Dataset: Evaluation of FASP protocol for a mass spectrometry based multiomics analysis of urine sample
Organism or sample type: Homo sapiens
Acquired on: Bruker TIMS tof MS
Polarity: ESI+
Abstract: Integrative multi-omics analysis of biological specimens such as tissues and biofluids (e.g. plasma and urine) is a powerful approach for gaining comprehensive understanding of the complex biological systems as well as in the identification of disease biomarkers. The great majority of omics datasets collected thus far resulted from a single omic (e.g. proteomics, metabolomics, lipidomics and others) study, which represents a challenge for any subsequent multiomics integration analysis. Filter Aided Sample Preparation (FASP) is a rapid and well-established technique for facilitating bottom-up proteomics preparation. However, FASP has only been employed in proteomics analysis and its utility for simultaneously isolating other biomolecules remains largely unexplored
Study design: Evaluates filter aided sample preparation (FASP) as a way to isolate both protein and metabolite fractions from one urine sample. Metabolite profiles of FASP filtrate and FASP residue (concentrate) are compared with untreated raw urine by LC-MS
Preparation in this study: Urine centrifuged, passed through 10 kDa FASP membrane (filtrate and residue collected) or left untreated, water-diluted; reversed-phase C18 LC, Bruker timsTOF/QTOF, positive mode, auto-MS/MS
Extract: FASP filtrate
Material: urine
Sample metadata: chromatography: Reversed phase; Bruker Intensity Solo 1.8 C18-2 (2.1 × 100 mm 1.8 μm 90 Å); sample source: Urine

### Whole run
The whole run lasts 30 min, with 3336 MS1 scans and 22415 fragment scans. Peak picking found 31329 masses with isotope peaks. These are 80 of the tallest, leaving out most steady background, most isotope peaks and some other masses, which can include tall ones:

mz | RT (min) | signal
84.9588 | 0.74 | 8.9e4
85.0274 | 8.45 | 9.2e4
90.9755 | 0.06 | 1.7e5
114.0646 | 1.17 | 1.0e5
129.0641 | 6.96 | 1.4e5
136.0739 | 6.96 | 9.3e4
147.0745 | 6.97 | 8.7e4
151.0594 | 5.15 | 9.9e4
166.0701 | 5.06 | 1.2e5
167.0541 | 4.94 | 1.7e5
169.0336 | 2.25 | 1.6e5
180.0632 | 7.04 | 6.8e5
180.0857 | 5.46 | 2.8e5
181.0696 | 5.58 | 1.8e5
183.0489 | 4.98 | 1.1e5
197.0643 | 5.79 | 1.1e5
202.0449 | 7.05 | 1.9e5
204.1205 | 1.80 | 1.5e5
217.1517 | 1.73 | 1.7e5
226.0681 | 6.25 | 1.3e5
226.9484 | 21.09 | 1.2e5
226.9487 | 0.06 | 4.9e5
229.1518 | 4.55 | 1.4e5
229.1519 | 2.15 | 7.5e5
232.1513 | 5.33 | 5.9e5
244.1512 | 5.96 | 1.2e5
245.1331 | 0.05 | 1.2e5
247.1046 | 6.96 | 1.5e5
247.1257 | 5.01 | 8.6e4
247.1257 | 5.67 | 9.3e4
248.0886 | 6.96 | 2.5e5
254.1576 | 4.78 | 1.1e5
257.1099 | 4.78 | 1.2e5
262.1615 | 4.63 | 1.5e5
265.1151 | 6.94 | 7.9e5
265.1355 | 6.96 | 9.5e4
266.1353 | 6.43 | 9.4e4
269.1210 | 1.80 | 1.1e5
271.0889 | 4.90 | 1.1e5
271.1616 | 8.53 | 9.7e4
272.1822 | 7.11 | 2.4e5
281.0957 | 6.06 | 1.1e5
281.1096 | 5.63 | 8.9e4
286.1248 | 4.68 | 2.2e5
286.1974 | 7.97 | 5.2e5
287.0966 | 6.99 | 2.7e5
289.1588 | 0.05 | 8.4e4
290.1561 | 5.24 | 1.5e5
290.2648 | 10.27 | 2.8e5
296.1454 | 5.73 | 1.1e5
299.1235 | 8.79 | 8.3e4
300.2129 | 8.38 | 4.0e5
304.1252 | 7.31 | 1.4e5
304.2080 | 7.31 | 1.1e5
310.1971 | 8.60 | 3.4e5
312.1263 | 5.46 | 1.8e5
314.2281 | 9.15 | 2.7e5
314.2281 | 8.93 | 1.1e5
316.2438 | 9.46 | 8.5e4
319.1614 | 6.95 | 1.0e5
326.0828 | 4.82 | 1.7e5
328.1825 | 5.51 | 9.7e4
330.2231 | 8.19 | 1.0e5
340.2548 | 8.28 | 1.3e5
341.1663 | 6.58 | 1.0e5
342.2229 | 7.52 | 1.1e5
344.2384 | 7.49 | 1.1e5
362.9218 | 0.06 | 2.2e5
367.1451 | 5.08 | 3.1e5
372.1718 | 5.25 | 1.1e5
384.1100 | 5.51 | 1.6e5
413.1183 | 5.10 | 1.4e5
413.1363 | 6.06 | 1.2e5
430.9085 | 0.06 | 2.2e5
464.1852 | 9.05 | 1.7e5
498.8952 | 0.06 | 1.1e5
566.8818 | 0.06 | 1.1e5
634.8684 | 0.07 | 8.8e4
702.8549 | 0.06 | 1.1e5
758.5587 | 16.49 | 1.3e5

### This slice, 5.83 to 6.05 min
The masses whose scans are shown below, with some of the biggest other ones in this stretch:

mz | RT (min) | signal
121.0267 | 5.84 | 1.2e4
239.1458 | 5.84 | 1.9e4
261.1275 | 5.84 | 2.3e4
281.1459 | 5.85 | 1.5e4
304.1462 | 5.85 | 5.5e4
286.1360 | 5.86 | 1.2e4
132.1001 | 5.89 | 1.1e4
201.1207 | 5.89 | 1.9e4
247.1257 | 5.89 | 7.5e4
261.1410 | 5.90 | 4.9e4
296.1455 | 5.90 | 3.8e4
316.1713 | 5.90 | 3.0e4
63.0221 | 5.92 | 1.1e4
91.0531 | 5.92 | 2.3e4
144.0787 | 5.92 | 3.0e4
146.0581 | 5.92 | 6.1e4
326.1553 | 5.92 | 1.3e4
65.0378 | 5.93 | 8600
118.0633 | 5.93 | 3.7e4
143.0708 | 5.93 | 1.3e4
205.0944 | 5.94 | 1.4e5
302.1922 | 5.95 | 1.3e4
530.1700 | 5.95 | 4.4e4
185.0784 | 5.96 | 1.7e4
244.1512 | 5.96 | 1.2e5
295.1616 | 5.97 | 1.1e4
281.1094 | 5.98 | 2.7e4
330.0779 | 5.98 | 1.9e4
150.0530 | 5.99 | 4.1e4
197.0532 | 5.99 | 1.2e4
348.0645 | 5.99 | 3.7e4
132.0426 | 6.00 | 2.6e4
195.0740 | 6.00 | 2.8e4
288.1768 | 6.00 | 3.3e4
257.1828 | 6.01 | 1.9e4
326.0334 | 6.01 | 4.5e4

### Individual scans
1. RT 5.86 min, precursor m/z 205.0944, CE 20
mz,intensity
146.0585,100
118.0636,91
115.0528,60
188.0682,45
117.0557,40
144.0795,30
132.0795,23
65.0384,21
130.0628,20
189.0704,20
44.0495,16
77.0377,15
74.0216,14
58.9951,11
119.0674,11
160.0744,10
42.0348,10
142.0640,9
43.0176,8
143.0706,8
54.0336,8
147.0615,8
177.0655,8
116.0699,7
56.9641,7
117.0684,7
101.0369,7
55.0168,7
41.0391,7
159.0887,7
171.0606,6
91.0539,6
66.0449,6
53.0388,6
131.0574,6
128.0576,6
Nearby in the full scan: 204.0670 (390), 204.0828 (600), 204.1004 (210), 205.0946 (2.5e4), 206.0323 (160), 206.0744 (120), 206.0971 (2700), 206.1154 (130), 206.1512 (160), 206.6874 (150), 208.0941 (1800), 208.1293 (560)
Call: Ion formula C11H13N2O2+; adduct and structure open. Class: Indoles and derivatives.
Peak formulas, by exact mass: 41.0391: C3H5+ | 42.0348: C2H4N+ | 43.0176: C2H3O+ | 44.0495: C2H6N+ | 53.0388: C4H5+ | 54.0336: C3H4N+ | 55.0168: C3H3O+ | 65.0384: C5H5+ | 74.0216: C2H4NO2+ | 77.0377: C6H5+ | 91.0539: C7H7+ | 101.0369: C8H5+ | 115.0528: C9H7+ | 116.0699: C5H10NO2+ | 117.0684: C9H9+ | 118.0636: C8H8N+ | 130.0628: C9H8N+ | 132.0795: C9H10N+ | 142.0640: C10H8N+ | 144.0795: C10H10N+ | 146.0585: C9H8NO+ | 160.0744: C10H10NO+ | 177.0655: C9H9N2O2+ | 188.0682: C11H10NO2+

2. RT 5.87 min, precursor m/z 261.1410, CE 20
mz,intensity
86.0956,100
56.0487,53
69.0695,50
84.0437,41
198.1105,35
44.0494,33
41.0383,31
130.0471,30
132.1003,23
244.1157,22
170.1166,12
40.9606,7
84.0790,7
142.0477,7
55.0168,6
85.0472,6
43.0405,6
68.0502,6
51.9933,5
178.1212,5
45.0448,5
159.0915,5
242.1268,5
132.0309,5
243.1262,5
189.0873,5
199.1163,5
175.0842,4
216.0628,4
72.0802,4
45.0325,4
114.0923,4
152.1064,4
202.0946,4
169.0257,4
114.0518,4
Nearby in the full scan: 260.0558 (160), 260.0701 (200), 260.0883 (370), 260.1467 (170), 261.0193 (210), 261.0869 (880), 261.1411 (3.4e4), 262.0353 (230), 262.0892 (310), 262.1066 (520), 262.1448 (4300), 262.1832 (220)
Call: [M+H]+ of C11H20N2O5; probably gamma-Glutamylleucine, CC(C)CC(NC(=O)CCC(N)C(=O)O)C(=O)O or a near isomer. Class: Carboxylic acids and derivatives. A better scan would help confirm this.
Structure candidates for C11H20N2O5 [M+H]+, most likely first: gamma-Glutamylleucine, CC(C)CC(NC(=O)CCC(N)C(=O)O)C(=O)O: 39% | gamma-Glu-Ile, CCC(C)C(NC(=O)CCC(N)C(=O)O)C(=O)O: 4% | CC(C)CC(NC(CCC(N)=O)C(=O)O)C(=O)O: 3% | something else: 54%
Peak formulas, by exact mass: 41.0383: C3H5+ | 44.0494: C2H6N+ | 45.0325: C2H5O+ | 55.0168: C3H3O+ | 56.0487: C3H6N+ | 68.0502: C4H6N+ | 69.0695: C5H9+ | 72.0802: C4H10N+ | 84.0437: C4H6NO+ | 84.0790: C5H10N+ | 86.0956: C5H12N+ | 114.0923: C6H12NO+ | 132.1003: C6H14NO2+ | 142.0477: C6H8NO3+ | 152.1064: C9H14NO+ | 159.0915: C10H11N2+ | 170.1166: C9H16NO2+ | 175.0842: C10H11N2O+ | 189.0873: C7H13N2O4+ | 198.1105: C10H16NO3+ | 244.1157: C11H18NO5+

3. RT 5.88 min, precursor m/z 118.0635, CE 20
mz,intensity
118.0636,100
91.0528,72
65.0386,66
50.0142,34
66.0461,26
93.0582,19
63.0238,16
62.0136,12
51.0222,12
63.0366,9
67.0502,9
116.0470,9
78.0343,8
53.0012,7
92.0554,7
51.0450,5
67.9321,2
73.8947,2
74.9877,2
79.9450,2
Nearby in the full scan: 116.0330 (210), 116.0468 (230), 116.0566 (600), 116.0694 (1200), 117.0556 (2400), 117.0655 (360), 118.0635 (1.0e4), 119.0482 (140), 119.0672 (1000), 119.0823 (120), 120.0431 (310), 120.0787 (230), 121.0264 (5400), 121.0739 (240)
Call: Elutes with scan 1, which has this ion among its fragments, so it may be a piece formed before the scan. Without that clue: Ion formula C8H8N+; adduct and structure open.
Peak formulas, by exact mass: 51.0222: C4H3+ | 63.0238: C5H3+ | 65.0386: C5H5+ | 78.0343: C5H4N+ | 91.0528: C7H7+ | 118.0636: C8H8N+ precursor

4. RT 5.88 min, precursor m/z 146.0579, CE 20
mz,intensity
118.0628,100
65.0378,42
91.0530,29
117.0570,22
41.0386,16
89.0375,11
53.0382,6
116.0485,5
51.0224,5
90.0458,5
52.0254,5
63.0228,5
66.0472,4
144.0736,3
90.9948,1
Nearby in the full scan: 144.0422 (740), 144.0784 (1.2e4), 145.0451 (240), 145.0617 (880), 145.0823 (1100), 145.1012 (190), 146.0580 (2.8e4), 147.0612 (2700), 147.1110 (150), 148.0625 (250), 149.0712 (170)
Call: Appears at about the same time as scan 1, which has this ion among its fragments, so it may be a piece broken off in the ion source. From this scan alone: Ion formula C9H8NO+; adduct and structure open. May be an in-source fragment.
Peak formulas, by exact mass: 41.0386: C3H5+ | 51.0224: C4H3+ | 53.0382: C4H5+ | 63.0228: C5H3+ | 65.0378: C5H5+ | 89.0375: C7H5+ | 91.0530: C7H7+ | 116.0485: C8H6N+ | 118.0628: C8H8N+

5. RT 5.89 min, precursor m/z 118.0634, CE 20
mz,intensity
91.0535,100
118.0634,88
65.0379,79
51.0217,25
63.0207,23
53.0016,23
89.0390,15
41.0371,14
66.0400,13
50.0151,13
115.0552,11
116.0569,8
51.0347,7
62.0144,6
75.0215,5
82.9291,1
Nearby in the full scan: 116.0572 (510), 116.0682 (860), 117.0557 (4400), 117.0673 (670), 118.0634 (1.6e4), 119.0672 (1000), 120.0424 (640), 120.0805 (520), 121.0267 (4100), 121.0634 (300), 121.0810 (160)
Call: Comes out with scan 1, whose fragments include this mass, so it may be a piece broken off in the ion source. From this scan alone: Ion formula C8H8N+; adduct and structure open. May be an in-source fragment.
Peak formulas, by exact mass: 41.0371: C3H5+ | 51.0217: C4H3+ | 65.0379: C5H5+ | 89.0390: C7H5+ | 91.0535: C7H7+

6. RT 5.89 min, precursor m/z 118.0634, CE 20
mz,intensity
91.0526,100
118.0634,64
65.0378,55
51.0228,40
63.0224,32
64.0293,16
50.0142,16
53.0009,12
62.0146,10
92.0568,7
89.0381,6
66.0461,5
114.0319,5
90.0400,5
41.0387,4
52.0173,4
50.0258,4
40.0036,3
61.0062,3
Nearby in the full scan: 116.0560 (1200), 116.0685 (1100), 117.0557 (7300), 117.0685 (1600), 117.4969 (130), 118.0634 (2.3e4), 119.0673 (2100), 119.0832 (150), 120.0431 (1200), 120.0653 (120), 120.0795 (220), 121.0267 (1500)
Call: Appears at about the same time as scan 1, whose fragments include this mass, so it may be a piece formed before the scan. From this scan alone: Ion formula C8H8N+; adduct and structure open. Class: Indoles and derivatives.
Peak formulas, by exact mass: 41.0387: C3H5+ | 51.0228: C4H3+ | 63.0224: C5H3+ | 65.0378: C5H5+ | 89.0381: C7H5+ | 91.0526: C7H7+ | 118.0634: C8H8N+ precursor

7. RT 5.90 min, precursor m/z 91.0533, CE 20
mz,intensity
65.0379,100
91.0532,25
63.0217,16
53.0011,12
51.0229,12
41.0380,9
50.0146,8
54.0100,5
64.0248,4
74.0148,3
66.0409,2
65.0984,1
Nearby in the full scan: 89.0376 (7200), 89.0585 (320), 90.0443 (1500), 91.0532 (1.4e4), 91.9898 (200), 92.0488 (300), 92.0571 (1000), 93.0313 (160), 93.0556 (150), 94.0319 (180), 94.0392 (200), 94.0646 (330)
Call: Ion formula C7H7+; adduct and structure open. May be an in-source fragment.
Peak formulas, by exact mass: 41.0380: C3H5+ | 51.0229: C4H3+ | 63.0217: C5H3+ | 65.0379: C5H5+ | 91.0532: C7H7+ precursor

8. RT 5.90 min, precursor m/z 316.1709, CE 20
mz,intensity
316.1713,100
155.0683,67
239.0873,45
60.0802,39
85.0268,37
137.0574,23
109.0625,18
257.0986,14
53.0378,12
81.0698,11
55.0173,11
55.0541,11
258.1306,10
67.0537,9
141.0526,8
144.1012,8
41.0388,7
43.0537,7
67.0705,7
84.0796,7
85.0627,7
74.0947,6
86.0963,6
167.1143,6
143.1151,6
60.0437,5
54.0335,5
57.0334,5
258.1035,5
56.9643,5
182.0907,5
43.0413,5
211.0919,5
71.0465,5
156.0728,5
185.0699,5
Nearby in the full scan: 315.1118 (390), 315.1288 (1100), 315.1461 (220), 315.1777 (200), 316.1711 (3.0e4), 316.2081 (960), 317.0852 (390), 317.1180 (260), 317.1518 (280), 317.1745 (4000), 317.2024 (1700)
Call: Best ion formula, uncertain: C15H26NO6+. Class: Fatty Acyls.
Peak formulas, by exact mass: 41.0388: C3H5+ | 43.0537: C3H7+ | 53.0378: C4H5+ | 54.0335: C3H4N+ | 55.0173: C3H3O+ | 55.0541: C4H7+ | 57.0334: C3H5O+ | 60.0437: C2H6NO+ | 60.0802: C3H10N+ | 67.0537: C5H7+ | 74.0947: C4H12N+ | 81.0698: C6H9+ | 84.0796: C5H10N+ | 85.0268: C4H5O2+ | 85.0627: C5H9O+ | 86.0963: C5H12N+ | 109.0625: C7H9O+ | 137.0574: C8H9O2+ | 141.0526: C7H9O3+ | 144.1012: C7H14NO2+ | 155.0683: C8H11O3+ | 239.0873: C12H15O5+ | 257.0986: C12H17O6+ | 258.1306: C12H20NO5+ | 316.1713: C15H26NO6+ precursor

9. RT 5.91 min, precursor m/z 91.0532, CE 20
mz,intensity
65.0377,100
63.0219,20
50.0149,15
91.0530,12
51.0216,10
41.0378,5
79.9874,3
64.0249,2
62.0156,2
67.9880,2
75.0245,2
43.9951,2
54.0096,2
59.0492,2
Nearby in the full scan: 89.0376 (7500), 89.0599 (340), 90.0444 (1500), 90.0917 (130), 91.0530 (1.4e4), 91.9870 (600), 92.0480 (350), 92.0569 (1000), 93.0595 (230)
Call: Ion formula C7H7+; adduct and structure open.
Peak formulas, by exact mass: 41.0378: C3H5+ | 51.0216: C4H3+ | 63.0219: C5H3+ | 65.0377: C5H5+ | 91.0530: C7H7+ precursor

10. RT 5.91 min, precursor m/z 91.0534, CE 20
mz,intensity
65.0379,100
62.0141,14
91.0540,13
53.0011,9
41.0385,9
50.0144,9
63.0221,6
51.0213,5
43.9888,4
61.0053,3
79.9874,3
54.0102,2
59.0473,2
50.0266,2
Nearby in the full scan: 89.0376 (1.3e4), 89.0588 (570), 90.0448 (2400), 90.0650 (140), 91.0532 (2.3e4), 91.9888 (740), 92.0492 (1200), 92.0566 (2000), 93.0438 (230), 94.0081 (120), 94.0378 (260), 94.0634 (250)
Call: Ion formula C7H7+; adduct and structure open.
Peak formulas, by exact mass: 41.0385: C3H5+ | 51.0213: C4H3+ | 63.0221: C5H3+ | 65.0379: C5H5+ | 91.0540: C7H7+ precursor

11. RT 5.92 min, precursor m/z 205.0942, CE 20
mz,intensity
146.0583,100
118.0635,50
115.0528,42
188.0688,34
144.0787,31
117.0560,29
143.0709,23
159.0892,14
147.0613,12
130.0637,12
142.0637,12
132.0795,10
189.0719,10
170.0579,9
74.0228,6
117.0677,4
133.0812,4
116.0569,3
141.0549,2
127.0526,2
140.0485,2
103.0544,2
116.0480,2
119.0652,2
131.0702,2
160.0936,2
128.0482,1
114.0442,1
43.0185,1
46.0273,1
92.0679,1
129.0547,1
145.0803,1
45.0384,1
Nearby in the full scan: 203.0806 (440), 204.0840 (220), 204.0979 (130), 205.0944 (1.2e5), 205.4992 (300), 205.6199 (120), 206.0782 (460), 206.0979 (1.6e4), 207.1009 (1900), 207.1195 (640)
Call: Ion formula C11H13N2O2+; adduct and structure open. Class: Indoles and derivatives.
Peak formulas, by exact mass: 74.0228: C2H4NO2+ | 115.0528: C9H7+ | 118.0635: C8H8N+ | 130.0637: C9H8N+ | 132.0795: C9H10N+ | 142.0637: C10H8N+ | 144.0787: C10H10N+ | 146.0583: C9H8NO+ | 159.0892: C10H11N2+ | 170.0579: C11H8NO+ | 188.0688: C11H10NO2+

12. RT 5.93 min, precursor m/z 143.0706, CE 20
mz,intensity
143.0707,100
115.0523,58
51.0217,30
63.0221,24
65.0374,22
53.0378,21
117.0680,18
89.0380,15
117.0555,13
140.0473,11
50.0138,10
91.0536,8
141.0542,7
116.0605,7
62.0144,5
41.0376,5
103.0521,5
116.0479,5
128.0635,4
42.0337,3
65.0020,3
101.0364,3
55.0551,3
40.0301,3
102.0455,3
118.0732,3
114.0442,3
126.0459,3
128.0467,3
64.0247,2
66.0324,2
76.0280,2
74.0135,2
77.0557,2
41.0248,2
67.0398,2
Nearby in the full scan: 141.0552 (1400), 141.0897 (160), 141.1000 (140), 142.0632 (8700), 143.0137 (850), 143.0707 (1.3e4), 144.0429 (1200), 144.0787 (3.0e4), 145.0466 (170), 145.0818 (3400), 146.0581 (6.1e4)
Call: Elutes with scan 11, whose fragments include this mass, so it may be a piece formed before the scan. Going by this scan only: Losses from the precursor: HCN to 116.0605. Low-mass fragments fit 41.0376 C3H5+. No formula scored well. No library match.

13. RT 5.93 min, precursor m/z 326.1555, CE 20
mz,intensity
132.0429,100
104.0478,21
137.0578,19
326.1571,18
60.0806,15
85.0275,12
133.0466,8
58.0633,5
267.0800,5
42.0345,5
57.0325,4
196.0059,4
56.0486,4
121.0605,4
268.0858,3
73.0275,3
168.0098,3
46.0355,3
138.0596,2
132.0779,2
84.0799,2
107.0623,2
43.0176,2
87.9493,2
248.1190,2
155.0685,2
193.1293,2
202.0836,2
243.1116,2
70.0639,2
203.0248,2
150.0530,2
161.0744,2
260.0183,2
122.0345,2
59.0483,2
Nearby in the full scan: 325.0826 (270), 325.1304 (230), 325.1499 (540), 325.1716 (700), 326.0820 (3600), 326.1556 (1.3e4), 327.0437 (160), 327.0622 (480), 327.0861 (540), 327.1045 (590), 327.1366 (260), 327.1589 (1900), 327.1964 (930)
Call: Best ion formula, uncertain: C14H25NNaO6+. This ion alone may not settle the call.
Peak formulas, by exact mass: 42.0345: C2H4N+ | 57.0325: C3H5O+ | 58.0633: C3H8N+ | 60.0806: C3H10N+ | 267.0800: C11H16NaO6+ | 326.1571: C14H25NNaO6+ precursor

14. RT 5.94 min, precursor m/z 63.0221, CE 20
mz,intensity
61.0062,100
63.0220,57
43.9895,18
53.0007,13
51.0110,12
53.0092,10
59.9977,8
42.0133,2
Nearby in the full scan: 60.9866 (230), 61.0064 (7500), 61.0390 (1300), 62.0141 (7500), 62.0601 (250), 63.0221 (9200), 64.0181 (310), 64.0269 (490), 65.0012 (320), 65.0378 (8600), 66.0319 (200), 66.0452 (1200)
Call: Appears at about the same time as scan 7, which has this ion among its fragments, so it may be a piece formed before the scan. From this scan alone: Ion formula C5H3+; adduct and structure open. May be an in-source fragment.

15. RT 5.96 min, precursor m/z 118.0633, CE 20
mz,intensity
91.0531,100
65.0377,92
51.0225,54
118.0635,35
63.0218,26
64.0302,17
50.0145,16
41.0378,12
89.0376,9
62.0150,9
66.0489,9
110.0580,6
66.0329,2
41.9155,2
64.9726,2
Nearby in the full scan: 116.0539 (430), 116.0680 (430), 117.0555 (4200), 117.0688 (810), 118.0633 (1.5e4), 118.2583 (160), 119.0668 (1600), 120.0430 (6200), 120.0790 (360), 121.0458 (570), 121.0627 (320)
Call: Elutes with scan 1, whose fragments include this mass, so it may be a piece formed before the scan. Without that clue: Ion formula C8H8N+; adduct and structure open. Class: Indoles and derivatives. May be an in-source fragment.
Peak formulas, by exact mass: 41.0378: C3H5+ | 51.0225: C4H3+ | 63.0218: C5H3+ | 65.0377: C5H5+ | 89.0376: C7H5+ | 91.0531: C7H7+ | 118.0635: C8H8N+ precursor

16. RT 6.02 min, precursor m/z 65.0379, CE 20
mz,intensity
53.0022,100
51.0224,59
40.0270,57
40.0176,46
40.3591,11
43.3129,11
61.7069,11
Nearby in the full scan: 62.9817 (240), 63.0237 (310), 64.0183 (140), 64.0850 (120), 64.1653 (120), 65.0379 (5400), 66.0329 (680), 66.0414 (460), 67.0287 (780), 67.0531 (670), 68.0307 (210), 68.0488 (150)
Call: Elutes with scan 1, whose fragments include this mass, so it may be a piece broken off in the ion source. Going by this scan only: Ion formula C5H5+; adduct and structure open. May be an in-source fragment. Some main peaks are unassigned, so the spectrum may be mixed.

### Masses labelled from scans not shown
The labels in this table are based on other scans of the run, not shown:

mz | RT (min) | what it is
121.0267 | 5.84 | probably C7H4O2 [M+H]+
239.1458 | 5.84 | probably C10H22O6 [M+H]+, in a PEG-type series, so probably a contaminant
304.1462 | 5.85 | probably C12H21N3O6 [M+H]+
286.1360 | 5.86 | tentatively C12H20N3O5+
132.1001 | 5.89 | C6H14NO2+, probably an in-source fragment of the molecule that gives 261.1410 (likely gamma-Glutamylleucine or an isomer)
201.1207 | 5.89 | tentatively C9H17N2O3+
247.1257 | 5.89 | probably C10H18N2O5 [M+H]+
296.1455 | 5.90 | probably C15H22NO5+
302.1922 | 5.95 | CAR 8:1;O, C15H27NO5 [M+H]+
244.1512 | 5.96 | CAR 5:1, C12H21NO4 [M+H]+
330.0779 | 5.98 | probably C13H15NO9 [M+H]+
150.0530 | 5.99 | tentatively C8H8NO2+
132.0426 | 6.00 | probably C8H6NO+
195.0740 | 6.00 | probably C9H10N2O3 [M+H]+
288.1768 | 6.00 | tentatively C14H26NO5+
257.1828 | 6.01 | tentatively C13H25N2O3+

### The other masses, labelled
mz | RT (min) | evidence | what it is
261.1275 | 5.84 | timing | probably [M+Na]+ of the molecule that gives 239.1458 (C10H22O6), in a PEG-type series, so probably a contaminant
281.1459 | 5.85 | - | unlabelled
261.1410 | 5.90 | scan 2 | likely gamma-Glutamylleucine or an isomer, C11H20N2O5 [M+H]+
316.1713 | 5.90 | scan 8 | tentatively C15H26NO6+
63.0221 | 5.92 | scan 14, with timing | C5H3+, probably an in-source fragment of the molecule that gives 91.0531 (C7H7+)
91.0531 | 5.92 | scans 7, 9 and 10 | probably C7H7+
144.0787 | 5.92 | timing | probably an in-source fragment of the molecule that gives 205.0944 (C11H13N2O2+)
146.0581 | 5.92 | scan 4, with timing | C9H8NO+, probably an in-source fragment of the molecule that gives 205.0944 (C11H13N2O2+)
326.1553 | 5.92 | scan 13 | tentatively C14H25NNaO6+
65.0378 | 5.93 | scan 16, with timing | C5H5+, probably an in-source fragment of the molecule that gives 205.0944 (C11H13N2O2+)
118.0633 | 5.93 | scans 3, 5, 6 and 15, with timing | C8H8N+, probably an in-source fragment of the molecule that gives 205.0944 (C11H13N2O2+)
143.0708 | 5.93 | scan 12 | unlabelled
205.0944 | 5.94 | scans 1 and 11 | C11H13N2O2+
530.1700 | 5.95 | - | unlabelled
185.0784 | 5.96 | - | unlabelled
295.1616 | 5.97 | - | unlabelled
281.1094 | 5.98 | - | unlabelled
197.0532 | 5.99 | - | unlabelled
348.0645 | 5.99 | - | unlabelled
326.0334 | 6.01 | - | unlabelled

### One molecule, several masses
- At 5.84 min, 2 masses probably come from one molecule, C10H22O6, in a PEG-type series, so probably a contaminant: 239.1458 [M+H]+ and 261.1275 [M+Na]+.
- At 5.90 min, 2 masses probably come from one molecule, likely gamma-Glutamylleucine or an isomer (C11H20N2O5): 261.1410 [M+H]+ and 132.1001 fragment.